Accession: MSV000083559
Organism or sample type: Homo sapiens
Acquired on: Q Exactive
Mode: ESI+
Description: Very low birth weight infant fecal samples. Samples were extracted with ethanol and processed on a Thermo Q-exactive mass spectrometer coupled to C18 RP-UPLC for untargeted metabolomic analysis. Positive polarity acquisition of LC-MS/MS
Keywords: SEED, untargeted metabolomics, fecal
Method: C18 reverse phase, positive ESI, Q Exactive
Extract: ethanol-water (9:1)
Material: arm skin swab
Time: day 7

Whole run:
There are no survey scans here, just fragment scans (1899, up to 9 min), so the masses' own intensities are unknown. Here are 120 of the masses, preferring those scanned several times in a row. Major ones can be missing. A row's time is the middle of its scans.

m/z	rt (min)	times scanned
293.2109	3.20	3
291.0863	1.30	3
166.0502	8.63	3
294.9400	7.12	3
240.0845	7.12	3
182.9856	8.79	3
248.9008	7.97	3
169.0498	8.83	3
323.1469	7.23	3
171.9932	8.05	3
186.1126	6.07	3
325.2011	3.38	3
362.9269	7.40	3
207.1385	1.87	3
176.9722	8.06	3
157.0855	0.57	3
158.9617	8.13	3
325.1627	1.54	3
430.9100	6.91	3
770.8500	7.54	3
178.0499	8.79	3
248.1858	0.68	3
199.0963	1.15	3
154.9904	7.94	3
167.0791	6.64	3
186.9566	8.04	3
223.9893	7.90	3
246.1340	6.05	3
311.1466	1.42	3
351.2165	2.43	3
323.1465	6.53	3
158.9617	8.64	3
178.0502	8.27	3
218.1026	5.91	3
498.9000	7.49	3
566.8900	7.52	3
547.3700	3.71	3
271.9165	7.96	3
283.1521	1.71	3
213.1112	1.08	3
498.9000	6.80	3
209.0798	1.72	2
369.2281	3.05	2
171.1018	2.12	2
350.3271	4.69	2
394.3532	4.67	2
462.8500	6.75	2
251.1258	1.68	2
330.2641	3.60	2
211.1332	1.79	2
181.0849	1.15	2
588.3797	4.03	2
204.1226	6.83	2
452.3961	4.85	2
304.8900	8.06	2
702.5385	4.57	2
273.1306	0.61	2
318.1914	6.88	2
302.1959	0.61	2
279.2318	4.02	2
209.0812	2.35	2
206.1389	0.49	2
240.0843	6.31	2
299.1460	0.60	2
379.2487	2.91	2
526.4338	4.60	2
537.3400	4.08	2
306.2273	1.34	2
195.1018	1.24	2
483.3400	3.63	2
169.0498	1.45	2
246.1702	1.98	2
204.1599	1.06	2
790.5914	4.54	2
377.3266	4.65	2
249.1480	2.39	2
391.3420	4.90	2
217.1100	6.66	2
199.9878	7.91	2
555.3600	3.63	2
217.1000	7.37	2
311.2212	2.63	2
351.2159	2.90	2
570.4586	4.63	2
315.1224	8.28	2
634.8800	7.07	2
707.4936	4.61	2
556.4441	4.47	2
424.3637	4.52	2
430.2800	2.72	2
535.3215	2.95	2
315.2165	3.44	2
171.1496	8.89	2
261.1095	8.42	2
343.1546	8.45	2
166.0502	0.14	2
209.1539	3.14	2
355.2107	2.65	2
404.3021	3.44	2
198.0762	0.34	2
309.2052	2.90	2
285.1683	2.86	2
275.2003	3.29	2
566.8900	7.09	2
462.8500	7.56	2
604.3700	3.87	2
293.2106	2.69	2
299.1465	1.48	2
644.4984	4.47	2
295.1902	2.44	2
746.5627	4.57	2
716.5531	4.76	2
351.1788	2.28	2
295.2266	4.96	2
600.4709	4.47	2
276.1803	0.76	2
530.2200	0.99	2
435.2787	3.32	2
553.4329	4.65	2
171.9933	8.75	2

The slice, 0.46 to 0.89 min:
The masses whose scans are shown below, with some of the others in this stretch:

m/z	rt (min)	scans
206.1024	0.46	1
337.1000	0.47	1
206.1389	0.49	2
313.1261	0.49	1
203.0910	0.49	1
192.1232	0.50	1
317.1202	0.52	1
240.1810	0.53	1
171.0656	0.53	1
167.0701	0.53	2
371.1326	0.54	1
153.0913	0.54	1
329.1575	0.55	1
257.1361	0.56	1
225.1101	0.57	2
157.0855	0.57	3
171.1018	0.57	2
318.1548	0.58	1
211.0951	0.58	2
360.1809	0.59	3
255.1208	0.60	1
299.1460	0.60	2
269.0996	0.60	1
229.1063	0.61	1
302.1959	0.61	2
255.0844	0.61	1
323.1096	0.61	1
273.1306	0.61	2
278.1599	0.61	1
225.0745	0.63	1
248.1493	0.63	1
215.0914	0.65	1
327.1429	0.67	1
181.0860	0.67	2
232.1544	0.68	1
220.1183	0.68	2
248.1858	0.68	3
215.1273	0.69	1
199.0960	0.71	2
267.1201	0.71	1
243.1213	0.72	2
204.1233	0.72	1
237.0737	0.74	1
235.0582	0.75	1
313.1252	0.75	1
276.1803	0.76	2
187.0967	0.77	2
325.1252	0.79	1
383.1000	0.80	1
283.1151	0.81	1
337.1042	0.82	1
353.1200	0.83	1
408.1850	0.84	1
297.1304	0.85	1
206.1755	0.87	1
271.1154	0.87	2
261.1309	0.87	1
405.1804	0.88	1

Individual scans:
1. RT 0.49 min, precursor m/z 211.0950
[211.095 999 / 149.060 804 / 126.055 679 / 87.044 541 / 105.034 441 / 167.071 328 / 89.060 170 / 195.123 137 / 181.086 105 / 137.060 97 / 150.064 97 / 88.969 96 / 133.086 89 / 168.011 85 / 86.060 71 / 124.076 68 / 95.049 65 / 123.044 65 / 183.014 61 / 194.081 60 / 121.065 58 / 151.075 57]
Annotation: Neutral losses: CH2O to 181.086. Small ions: 89.060 C4H9O2+, 87.044 C4H7O2+, 86.060 C4H8NO+.

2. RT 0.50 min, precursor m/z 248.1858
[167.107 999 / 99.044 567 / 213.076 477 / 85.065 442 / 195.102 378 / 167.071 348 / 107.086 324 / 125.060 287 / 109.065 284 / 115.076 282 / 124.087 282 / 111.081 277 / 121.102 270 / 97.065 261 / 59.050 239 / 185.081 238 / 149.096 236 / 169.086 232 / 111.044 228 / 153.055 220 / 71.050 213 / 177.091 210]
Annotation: C12H26NO4+; most likely C12H22O4 as [M+NH4]+. No structure assigned. Confidence 0.78.
Annotated peaks:
59.050: C3H7O+
71.050: C4H7O+
85.065: C5H9O+
97.065: C6H9O+
99.044: C5H7O2+
107.086: C8H11+
109.065: C7H9O+
111.044: C6H7O2+
111.081: C7H11O+
115.076: C6H11O2+
125.060: C7H9O2+
167.107: C10H15O2+

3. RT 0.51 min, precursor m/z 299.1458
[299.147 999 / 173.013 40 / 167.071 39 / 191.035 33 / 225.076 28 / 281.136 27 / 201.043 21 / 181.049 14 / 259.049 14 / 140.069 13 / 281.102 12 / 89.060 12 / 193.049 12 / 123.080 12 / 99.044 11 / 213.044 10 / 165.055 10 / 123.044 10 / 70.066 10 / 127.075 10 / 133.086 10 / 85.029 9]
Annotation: Neutral losses: H2O to 281.136. Small ions: 89.060 C4H9O2+, 85.029 C4H5O2+, 70.066 C4H8N+.

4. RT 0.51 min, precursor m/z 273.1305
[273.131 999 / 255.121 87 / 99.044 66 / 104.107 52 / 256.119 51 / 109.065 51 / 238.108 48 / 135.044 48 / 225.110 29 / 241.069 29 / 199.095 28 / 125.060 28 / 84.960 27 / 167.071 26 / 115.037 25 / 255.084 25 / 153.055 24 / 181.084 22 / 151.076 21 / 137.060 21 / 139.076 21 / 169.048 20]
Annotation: C11H22NaO6+; most likely C11H22O6 as [M+Na]+. No structure assigned. A better scan would help confirm this. Confidence 0.78.
Annotated peaks:
99.044: C5H7O2+
109.065: C7H9O+
115.037: C3H8NaO3+
125.060: C7H9O2+
135.044: C8H7O2+
137.060: C8H9O2+
139.076: C8H11O2+
151.076: C9H11O2+
153.055: C8H9O3+
167.071: C9H11O3+
199.095: C8H16NaO4+ loss of C3H6O2
225.110: C10H18NaO4+ loss of CH4O2
255.121: C11H20NaO5+ loss of H2O
273.131: C11H22NaO6+ precursor

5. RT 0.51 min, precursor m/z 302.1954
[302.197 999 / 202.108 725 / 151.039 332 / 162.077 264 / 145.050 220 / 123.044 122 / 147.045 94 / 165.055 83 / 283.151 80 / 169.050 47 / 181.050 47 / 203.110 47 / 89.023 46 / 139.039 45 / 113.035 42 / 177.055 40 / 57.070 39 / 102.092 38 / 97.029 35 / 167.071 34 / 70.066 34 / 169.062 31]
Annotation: Tentative composition C15H28NO5+. Confidence 0.56.
Chance of each structure for C15H27NO5 [M+H]+:
CC1(C)CC(O)CC(C)(C)N1CCOC(=O)CCC(=O)O, p=0.22
CC1(C)CC(O)CC(C)(C)N1CCOC(=O)CCOC=O, p=0.08
other, p=0.70
Annotated peaks:
57.070: C4H9+
70.066: C4H8N+
89.023: C3H5O3+
97.029: C5H5O2+
102.092: C5H12NO+
123.044: C7H7O2+
139.039: C7H7O3+
145.050: C6H9O4+
147.045: C9H7O2+
151.039: C8H7O3+
162.077: C6H12NO4+
165.055: C9H9O3+
202.108: C9H16NO4+
302.197: C15H28NO5+ precursor

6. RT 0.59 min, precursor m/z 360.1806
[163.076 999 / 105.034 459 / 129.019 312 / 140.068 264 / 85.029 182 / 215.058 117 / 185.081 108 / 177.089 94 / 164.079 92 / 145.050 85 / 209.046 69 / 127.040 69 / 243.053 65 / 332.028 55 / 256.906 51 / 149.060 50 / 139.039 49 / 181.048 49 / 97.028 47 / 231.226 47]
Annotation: C20H26NO5+; most likely C20H22O5 as [M+NH4]+. No structure assigned. Confidence 0.89.
Annotated peaks:
85.029: C4H5O2+
97.028: C5H5O2+
105.034: C7H5O+
127.040: C6H7O3+
129.019: C5H5O4+
139.039: C7H7O3+
145.050: C6H9O4+
149.060: C9H9O2+
163.076: C10H11O2+
181.048: C9H9O4+
185.081: C9H13O4+
209.046: C10H9O5+

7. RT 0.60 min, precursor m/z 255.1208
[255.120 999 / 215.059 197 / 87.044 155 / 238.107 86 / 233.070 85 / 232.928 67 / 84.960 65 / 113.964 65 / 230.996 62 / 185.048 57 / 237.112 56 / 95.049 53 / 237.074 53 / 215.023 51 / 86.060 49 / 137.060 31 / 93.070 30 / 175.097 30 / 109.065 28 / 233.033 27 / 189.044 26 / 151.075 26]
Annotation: Tentative composition C11H20NaO5+.

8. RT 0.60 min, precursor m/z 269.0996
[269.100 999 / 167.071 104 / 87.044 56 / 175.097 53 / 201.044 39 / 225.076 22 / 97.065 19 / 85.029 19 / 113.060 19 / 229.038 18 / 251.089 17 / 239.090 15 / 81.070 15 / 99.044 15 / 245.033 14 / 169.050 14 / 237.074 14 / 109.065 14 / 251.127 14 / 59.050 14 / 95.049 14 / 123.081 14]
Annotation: Tentative composition C11H18NaO6+. A better scan would help confirm this. Confidence 0.80.
Annotated peaks:
59.050: C3H7O+
81.070: C6H9+
85.029: C4H5O2+
87.044: C4H7O2+
95.049: C6H7O+
97.065: C6H9O+
99.044: C5H7O2+
109.065: C7H9O+
113.060: C6H9O2+
167.071: C9H11O3+
169.050: C8H9O4+
175.097: C8H15O4+ loss of C3H3NaO2
237.074: C10H14NaO5+ loss of CH4O
239.090: C10H16NaO5+ loss of CH2O
251.089: C11H16NaO5+ loss of H2O
269.100: C11H18NaO6+ precursor

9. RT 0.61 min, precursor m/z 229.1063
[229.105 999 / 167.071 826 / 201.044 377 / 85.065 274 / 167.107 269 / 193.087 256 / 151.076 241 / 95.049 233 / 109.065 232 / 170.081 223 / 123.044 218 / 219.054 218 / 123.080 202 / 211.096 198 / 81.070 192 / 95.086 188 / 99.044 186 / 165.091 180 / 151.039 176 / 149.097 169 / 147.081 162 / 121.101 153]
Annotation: C11H17O5+; most likely C11H16O5 as [M+H]+. No structure assigned. A better scan would help confirm this. Confidence 0.76.
Annotated peaks:
81.070: C6H9+
85.065: C5H9O+
95.049: C6H7O+
95.086: C7H11+
99.044: C5H7O2+
109.065: C7H9O+
123.044: C7H7O2+
147.081: C10H11O+
151.039: C8H7O3+
151.076: C9H11O2+ loss of C2H6O3
165.091: C10H13O2+ loss of CH2O2 + H2O
167.071: C9H11O3+ loss of C2H6O2
167.107: C10H15O2+ loss of CH2O3
193.087: C11H13O3+ loss of 2 H2O
211.096: C11H15O4+ loss of H2O
229.105: C11H17O5+ precursor

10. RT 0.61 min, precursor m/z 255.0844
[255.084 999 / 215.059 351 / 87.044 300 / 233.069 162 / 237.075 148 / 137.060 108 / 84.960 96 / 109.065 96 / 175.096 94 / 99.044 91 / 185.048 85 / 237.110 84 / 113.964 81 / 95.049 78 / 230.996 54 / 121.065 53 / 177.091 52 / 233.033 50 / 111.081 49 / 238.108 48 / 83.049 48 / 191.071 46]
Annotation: The ion is C10H16NaO6+. A better scan would help confirm this.

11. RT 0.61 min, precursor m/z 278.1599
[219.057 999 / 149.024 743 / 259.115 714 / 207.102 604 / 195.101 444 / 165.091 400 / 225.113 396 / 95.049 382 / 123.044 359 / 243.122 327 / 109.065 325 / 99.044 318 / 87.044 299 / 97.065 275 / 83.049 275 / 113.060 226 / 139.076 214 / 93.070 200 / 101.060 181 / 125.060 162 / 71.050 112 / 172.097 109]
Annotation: Tentative composition C12H24NO6+. A better scan would help confirm this. Confidence 0.72.
Annotated peaks:
71.050: C4H7O+
83.049: C5H7O+
87.044: C4H7O2+
93.070: C7H9+
95.049: C6H7O+
97.065: C6H9O+
99.044: C5H7O2+
101.060: C5H9O2+
109.065: C7H9O+
113.060: C6H9O2+
123.044: C7H7O2+
125.060: C7H9O2+
139.076: C8H11O2+
149.024: C8H5O3+
165.091: C10H13O2+
172.097: C8H14NO3+
195.101: C11H15O3+
207.102: C12H15O3+
225.113: C12H17O4+ loss of 2 H2O + NH3
243.122: C12H19O5+ loss of H2O + NH3

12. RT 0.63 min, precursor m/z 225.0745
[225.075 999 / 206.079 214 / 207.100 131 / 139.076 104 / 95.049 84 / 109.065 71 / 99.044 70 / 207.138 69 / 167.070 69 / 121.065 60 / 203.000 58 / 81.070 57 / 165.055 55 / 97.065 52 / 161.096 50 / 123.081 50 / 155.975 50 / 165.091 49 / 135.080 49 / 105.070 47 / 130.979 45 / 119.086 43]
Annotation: C9H14NaO5+; most likely C9H14O5 as [M+Na]+. No structure assigned. A better scan would help confirm this. Confidence 0.72.
Annotated peaks:
81.070: C6H9+
95.049: C6H7O+
97.065: C6H9O+
99.044: C5H7O2+
105.070: C8H9+
109.065: C7H9O+
121.065: C8H9O+
139.076: C8H11O2+ loss of CH3NaO3
165.055: C9H9O3+
167.070: C9H11O3+
225.075: C9H14NaO5+ precursor

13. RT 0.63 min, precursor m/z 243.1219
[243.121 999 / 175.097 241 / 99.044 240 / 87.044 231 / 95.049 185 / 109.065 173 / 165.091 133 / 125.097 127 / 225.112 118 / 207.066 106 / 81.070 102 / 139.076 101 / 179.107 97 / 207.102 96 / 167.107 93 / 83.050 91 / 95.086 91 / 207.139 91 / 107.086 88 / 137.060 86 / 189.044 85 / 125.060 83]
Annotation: Tentative composition C12H19O5+. A better scan would help confirm this. Confidence 0.73.
Annotated peaks:
81.070: C6H9+
83.050: C5H7O+
87.044: C4H7O2+
95.049: C6H7O+
95.086: C7H11+
99.044: C5H7O2+
107.086: C8H11+
109.065: C7H9O+
125.060: C7H9O2+
137.060: C8H9O2+
139.076: C8H11O2+
165.091: C10H13O2+ loss of C2H6O3
167.107: C10H15O2+ loss of C2H4O3
175.097: C8H15O4+ loss of C4H4O
179.107: C11H15O2+ loss of CH2O2 + H2O
207.102: C12H15O3+ loss of 2 H2O
225.112: C12H17O4+ loss of H2O
243.121: C12H19O5+ precursor

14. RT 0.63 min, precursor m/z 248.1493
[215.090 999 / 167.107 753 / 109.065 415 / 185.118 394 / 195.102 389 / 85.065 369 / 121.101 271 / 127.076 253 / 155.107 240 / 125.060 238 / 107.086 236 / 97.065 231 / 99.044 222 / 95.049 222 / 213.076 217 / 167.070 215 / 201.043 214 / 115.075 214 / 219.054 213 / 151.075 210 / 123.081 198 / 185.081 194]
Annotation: C11H22NO5+; most likely C11H18O5 as [M+NH4]+. No structure assigned. Confidence 0.98.
Annotated peaks:
85.065: C5H9O+
95.049: C6H7O+
97.065: C6H9O+
99.044: C5H7O2+
107.086: C8H11+
109.065: C7H9O+
115.075: C6H11O2+
125.060: C7H9O2+
127.076: C7H11O2+
151.075: C9H11O2+
155.107: C9H15O2+ loss of C2H7NO3
167.070: C9H11O3+
167.107: C10H15O2+
185.081: C9H13O4+
185.118: C10H17O3+ loss of CH5NO2
195.102: C11H15O3+ loss of 2 H2O + NH3

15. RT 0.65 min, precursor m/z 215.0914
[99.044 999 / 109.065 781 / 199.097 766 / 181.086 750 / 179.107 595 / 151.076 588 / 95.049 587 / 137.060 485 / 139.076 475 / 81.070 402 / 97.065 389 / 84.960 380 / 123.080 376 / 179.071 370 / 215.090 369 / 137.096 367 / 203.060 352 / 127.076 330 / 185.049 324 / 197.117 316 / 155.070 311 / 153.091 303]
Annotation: C10H15O5+; most likely C10H14O5 as [M+H]+. No structure assigned. A better scan would help confirm this. Confidence 0.76.
Annotated peaks:
81.070: C6H9+
95.049: C6H7O+
97.065: C6H9O+
99.044: C5H7O2+
109.065: C7H9O+
127.076: C7H11O2+ loss of C3H4O3
137.060: C8H9O2+ loss of C2H6O3
137.096: C9H13O+ loss of CH2O4
139.076: C8H11O2+ loss of C2H4O3
151.076: C9H11O2+ loss of CH2O2 + H2O
153.091: C9H13O2+ loss of CH2O3
155.070: C8H11O3+ loss of C2H4O2
179.071: C10H11O3+ loss of 2 H2O
215.090: C10H15O5+ precursor

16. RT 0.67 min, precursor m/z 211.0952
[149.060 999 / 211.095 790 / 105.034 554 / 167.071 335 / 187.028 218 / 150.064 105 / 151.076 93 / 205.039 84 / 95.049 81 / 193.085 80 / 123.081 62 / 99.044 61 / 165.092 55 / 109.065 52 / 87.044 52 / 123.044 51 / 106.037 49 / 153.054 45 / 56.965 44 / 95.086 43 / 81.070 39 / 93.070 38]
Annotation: Elutes with scan 9, and together they fit one molecule, C11H16O5, as [M+H]+ there and [M+H-H2O]+ here. Going by this scan only: Candidate ion formulas, none certain: C11H15O4+, score 0.74. If right, neutral C11H14O4, [M+H]+. Under C11H15O4+: fragments: 193.085 C11H13O3+, 167.071 C9H11O3+, 165.092 C10H13O2+, 153.054 C8H9O3+, 151.076 C9H11O2+, 149.060 C9H9O2+, 123.044 C7H7O2+, 109.065 C7H9O+, 105.034 C7H5O+, 99.044 C5H7O2+, 95.086 C7H11+, 95.049 C6H7O+, 87.044 C4H7O2+.

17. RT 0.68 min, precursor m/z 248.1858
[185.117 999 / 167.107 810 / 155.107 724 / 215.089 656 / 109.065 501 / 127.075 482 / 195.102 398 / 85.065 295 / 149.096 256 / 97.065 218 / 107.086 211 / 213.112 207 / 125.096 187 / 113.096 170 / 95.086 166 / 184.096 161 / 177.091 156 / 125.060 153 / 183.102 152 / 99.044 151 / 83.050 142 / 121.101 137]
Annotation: Tentative composition C12H26NO4+. Confidence 0.62.
Annotated peaks:
83.050: C5H7O+
85.065: C5H9O+
95.086: C7H11+
97.065: C6H9O+
99.044: C5H7O2+
107.086: C8H11+
109.065: C7H9O+
113.096: C7H13O+
125.060: C7H9O2+
127.075: C7H11O2+
155.107: C9H15O2+
167.107: C10H15O2+
185.117: C10H17O3+

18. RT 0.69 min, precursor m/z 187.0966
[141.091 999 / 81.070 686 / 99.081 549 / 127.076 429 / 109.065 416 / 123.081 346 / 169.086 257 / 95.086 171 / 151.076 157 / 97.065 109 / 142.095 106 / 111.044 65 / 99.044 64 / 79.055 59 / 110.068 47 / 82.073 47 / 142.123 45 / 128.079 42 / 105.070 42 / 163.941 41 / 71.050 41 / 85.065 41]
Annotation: The ion is C9H15O4+. Confidence 1.00.
Annotated peaks:
71.050: C4H7O+
79.055: C6H7+
81.070: C6H9+
85.065: C5H9O+
95.086: C7H11+ loss of C2H4O4
97.065: C6H9O+ loss of C3H6O3
99.044: C5H7O2+ loss of C4H8O2
99.081: C6H11O+ loss of C3H4O3
105.070: C8H9+
109.065: C7H9O+ loss of C2H6O3
111.044: C6H7O2+ loss of C3H8O2
127.076: C7H11O2+ loss of C2H4O2
141.091: C8H13O2+ loss of CH2O2
151.076: C9H11O2+ loss of 2 H2O
169.086: C9H13O3+ loss of H2O

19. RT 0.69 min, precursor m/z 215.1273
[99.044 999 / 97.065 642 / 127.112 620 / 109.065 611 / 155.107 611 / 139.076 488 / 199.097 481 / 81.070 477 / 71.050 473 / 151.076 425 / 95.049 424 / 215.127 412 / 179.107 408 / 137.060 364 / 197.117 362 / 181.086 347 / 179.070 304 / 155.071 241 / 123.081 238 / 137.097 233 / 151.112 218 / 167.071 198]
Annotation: C11H19O4+; most likely C11H18O4 as [M+H]+. No structure assigned. Confidence 0.92.
Annotated peaks:
71.050: C4H7O+
81.070: C6H9+
95.049: C6H7O+
97.065: C6H9O+
99.044: C5H7O2+
109.065: C7H9O+
127.112: C8H15O+ loss of C3H4O3
137.060: C8H9O2+
137.097: C9H13O+ loss of C2H6O3
139.076: C8H11O2+ loss of C3H8O2
151.076: C9H11O2+
151.112: C10H15O+ loss of CH2O2 + H2O
155.071: C8H11O3+ loss of C3H8O
155.107: C9H15O2+ loss of C2H4O2
167.071: C9H11O3+
179.107: C11H15O2+ loss of 2 H2O
181.086: C10H13O3+
197.117: C11H17O3+ loss of H2O
199.097: C10H15O4+ loss of CH4
215.127: C11H19O4+ precursor

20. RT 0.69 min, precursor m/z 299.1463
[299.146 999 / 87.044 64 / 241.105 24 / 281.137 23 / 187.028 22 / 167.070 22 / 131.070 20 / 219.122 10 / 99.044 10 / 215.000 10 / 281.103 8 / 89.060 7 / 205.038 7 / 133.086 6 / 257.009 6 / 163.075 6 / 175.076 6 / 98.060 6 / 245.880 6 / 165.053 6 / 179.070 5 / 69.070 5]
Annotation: C13H24NaO6+; most likely C13H24O6 as [M+Na]+. No structure assigned. Confidence 0.71.
Chance of each structure for C13H24O6 [M+Na]+:
CC1(C)OCC(C(O)C(O)C2(C)COC(C)(C)O2)O1, p=0.06
1,3-bis(2,2-dimethyl-1,3-dioxolan-4-yl)propane-1,2-diol, CC1(C)OCC(CC(O)C(O)C2COC(C)(C)O2)O1, p=0.05
other, p=0.89
Annotated peaks:
69.070: C5H9+
87.044: C4H7O2+
89.060: C4H9O2+
99.044: C5H7O2+
131.070: C6H11O3+
163.075: C10H11O2+
165.053: C7H10NaO3+
175.076: C11H11O2+
179.070: C10H11O3+
219.122: C10H19O5+ loss of C3H5NaO
241.105: C10H18NaO5+ loss of C3H6O
281.137: C13H22NaO5+ loss of H2O
299.146: C13H24NaO6+ precursor

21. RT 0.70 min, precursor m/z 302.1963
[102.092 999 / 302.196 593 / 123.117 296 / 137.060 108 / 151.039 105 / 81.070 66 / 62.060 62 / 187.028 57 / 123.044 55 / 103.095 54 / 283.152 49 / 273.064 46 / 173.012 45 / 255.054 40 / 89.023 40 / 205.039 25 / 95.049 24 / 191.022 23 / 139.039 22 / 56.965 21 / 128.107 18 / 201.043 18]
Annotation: Tentatively CC1(C)CC(OC(=O)CCC(=O)O)CC(C)(C)N1CCO (C15H27NO5, [M+H]+). Confidence 0.61.
Chance of each structure for C15H27NO5 [M+H]+:
CC1(C)CC(OC(=O)CCC(=O)O)CC(C)(C)N1CCO, p=0.61
CC1(C)CC(O)CC(C)(C)N1CCOC(=O)CCC(=O)O, p=0.05
CCON1C(C)(C)CC(OC(=O)CCC(=O)O)CC1(C)C, p=0.04
CC(O)N1C(C)(C)CC(OC(=O)CCC(=O)O)CC1(C)C, p=0.03
other, p=0.27
Annotated peaks:
62.060: C2H8NO+
81.070: C6H9+
102.092: C5H12NO+
123.044: C7H7O2+
123.117: C9H15+
137.060: C8H9O2+
151.039: C8H7O3+
302.196: C15H28NO5+ precursor

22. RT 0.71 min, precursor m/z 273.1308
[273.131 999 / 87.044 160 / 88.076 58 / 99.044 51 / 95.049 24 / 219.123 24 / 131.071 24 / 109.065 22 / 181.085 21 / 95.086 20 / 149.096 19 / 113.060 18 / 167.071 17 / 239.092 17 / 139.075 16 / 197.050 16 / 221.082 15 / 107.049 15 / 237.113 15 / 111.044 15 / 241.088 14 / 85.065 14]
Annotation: Tentative composition C11H22NaO6+. A better scan would help confirm this. Confidence 0.89.
Annotated peaks:
85.065: C5H9O+
87.044: C4H7O2+
95.049: C6H7O+
95.086: C7H11+
99.044: C5H7O2+
107.049: C7H7O+
109.065: C7H9O+
111.044: C6H7O2+
113.060: C6H9O2+
131.071: C6H11O3+
139.075: C8H11O2+
167.071: C9H11O3+
219.123: C10H19O5+ loss of CH3NaO
273.131: C11H22NaO6+ precursor

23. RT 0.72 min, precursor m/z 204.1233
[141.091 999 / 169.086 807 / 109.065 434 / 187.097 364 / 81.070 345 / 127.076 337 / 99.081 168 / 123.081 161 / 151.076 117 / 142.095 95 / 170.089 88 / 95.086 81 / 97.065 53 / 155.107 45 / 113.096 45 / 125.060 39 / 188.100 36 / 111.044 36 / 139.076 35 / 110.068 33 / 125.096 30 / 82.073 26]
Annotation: C9H18NO4+; most likely C9H14O4 as [M+NH4]+. No structure assigned. Confidence 0.99.
Annotated peaks:
81.070: C6H9+
95.086: C7H11+
97.065: C6H9O+
99.081: C6H11O+
109.065: C7H9O+
113.096: C7H13O+ loss of C2H5NO3
127.076: C7H11O2+ loss of C2H7NO2
141.091: C8H13O2+ loss of CH5NO2
151.076: C9H11O2+ loss of 2 H2O + NH3
169.086: C9H13O3+ loss of H2O + NH3
187.097: C9H15O4+ loss of NH3

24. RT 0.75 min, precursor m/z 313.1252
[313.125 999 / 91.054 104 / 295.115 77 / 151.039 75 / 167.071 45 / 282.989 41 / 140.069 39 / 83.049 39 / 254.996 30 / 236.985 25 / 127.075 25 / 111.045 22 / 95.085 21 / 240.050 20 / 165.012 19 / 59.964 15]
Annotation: Tentative composition C13H22NaO7+. A better scan would help confirm this. Confidence 0.53.
Annotated peaks:
83.049: C5H7O+
91.054: C7H7+
95.085: C7H11+
111.045: C6H7O2+
127.075: C7H11O2+
151.039: C8H7O3+
167.071: C9H11O3+
295.115: C13H20NaO6+ loss of H2O
313.125: C13H22NaO7+ precursor

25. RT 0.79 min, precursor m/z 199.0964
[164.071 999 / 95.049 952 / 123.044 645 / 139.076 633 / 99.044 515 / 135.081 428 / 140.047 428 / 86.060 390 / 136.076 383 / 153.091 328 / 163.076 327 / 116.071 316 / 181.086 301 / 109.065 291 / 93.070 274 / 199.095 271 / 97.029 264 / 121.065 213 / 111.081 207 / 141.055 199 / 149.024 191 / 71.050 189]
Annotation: C10H15O4+; most likely C10H14O4 as [M+H]+. No structure assigned. Confidence 0.95.
Annotated peaks:
71.050: C4H7O+
93.070: C7H9+
95.049: C6H7O+
97.029: C5H5O2+
99.044: C5H7O2+
109.065: C7H9O+ loss of C3H6O3
111.081: C7H11O+ loss of C3H4O3
121.065: C8H9O+ loss of C2H6O3
123.044: C7H7O2+ loss of C3H8O2
139.076: C8H11O2+ loss of C2H4O2
141.055: C7H9O3+ loss of C3H6O
153.091: C9H13O2+ loss of CH2O2
163.076: C10H11O2+ loss of 2 H2O
181.086: C10H13O3+ loss of H2O
199.095: C10H15O4+ precursor

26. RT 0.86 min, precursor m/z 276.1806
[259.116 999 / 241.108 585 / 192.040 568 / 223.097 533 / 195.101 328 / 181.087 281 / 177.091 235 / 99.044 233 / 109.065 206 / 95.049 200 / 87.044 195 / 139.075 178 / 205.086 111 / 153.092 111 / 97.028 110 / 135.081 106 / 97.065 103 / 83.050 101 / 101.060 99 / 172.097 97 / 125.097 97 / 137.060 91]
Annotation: Tentative composition C13H26NO5+. This ion alone may not settle the call.

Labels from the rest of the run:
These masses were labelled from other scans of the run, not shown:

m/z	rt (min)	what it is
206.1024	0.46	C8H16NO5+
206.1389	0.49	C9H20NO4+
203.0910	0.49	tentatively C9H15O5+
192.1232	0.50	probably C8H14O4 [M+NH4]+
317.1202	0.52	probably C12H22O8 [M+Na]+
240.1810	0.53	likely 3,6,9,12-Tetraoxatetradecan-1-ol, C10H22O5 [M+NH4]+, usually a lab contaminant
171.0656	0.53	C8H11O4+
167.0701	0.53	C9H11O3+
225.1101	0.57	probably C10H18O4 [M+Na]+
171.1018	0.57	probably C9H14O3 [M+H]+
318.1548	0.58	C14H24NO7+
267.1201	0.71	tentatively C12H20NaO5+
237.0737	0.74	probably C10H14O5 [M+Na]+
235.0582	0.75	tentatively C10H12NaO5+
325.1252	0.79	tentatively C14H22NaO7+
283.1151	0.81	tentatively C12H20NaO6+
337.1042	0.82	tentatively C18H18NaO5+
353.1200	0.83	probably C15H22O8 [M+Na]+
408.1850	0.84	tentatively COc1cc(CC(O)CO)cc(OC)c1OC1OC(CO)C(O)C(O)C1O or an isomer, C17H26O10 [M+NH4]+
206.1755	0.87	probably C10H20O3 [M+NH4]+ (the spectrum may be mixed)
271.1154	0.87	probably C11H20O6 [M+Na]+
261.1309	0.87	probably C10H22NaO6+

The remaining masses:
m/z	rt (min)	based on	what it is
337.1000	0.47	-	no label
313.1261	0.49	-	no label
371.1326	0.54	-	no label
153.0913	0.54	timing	probably [M+H-H2O]+ of the molecule that gives 171.1018 (C9H14O3)
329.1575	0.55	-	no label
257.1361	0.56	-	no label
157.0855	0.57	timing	probably [M+H-H2O]+ of the molecule that gives 192.1232 (C8H14O4)
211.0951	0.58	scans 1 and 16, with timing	probably [M+H-H2O]+ of the molecule that gives 229.1063 (C11H16O5)
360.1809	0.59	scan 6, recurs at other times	probably C20H22O5 [M+NH4]+ (perhaps background, or a peak's tail)
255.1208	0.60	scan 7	tentatively C11H20NaO5+
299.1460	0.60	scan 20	probably C13H24O6 [M+Na]+
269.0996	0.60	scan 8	tentatively C11H18NaO6+
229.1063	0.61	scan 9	probably C11H16O5 [M+H]+
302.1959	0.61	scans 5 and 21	tentatively CC1(C)CC(OC(=O)CCC(=O)O)CC(C)(C)N1CCO, C15H27NO5 [M+H]+, usually a lab contaminant
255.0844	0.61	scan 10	probably C10H16NaO6+
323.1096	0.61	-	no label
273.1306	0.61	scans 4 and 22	probably C11H22O6 [M+Na]+
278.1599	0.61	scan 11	tentatively C12H24NO6+
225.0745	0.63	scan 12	probably C9H14O5 [M+Na]+
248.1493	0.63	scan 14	probably C11H18O5 [M+NH4]+
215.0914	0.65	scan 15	probably C10H14O5 [M+H]+
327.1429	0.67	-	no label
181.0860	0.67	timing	probably [M+H-H2O]+ of the molecule that gives 199.0960 (C10H14O4)
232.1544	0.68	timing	probably [M+NH4]+ of the molecule that gives 215.1273 (C11H18O4)
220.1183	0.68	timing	probably [M+NH4]+ of the molecule that gives 225.0745 (C9H14O5)
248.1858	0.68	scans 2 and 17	probably C12H22O4 [M+NH4]+
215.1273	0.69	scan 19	probably C11H18O4 [M+H]+
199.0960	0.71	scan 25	probably C10H14O4 [M+H]+
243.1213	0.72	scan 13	tentatively C12H19O5+
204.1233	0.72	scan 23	probably C9H14O4 [M+NH4]+
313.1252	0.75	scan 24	tentatively C13H22NaO7+
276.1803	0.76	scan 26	tentatively C13H26NO5+
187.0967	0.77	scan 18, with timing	probably [M+H]+ of the molecule that gives 204.1233 (C9H14O4)
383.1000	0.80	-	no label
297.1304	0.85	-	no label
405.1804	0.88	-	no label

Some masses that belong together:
- At 0.50 min, 2 masses probably come from one molecule, C8H14O4: 192.1232 [M+NH4]+ and 157.0855 [M+H-H2O]+.
- At 0.57 min, 2 masses probably come from one molecule, C9H14O3: 171.1018 [M+H]+ and 153.0913 [M+H-H2O]+.
- At 0.61 min, 2 masses probably come from one molecule, C11H16O5: 229.1063 [M+H]+ and 211.0951 [M+H-H2O]+.
- At 0.63 min, 2 masses probably come from one molecule, C9H14O5: 225.0745 [M+Na]+ and 220.1183 [M+NH4]+.
- At 0.69 min, 2 masses probably come from one molecule, C11H18O4: 215.1273 [M+H]+ and 232.1544 [M+NH4]+.
- At 0.71 min, 2 masses probably come from one molecule, C10H14O4: 199.0960 [M+H]+ and 181.0860 [M+H-H2O]+.
- At 0.72 min, 2 masses probably come from one molecule, C9H14O4: 204.1233 [M+NH4]+ and 187.0967 [M+H]+.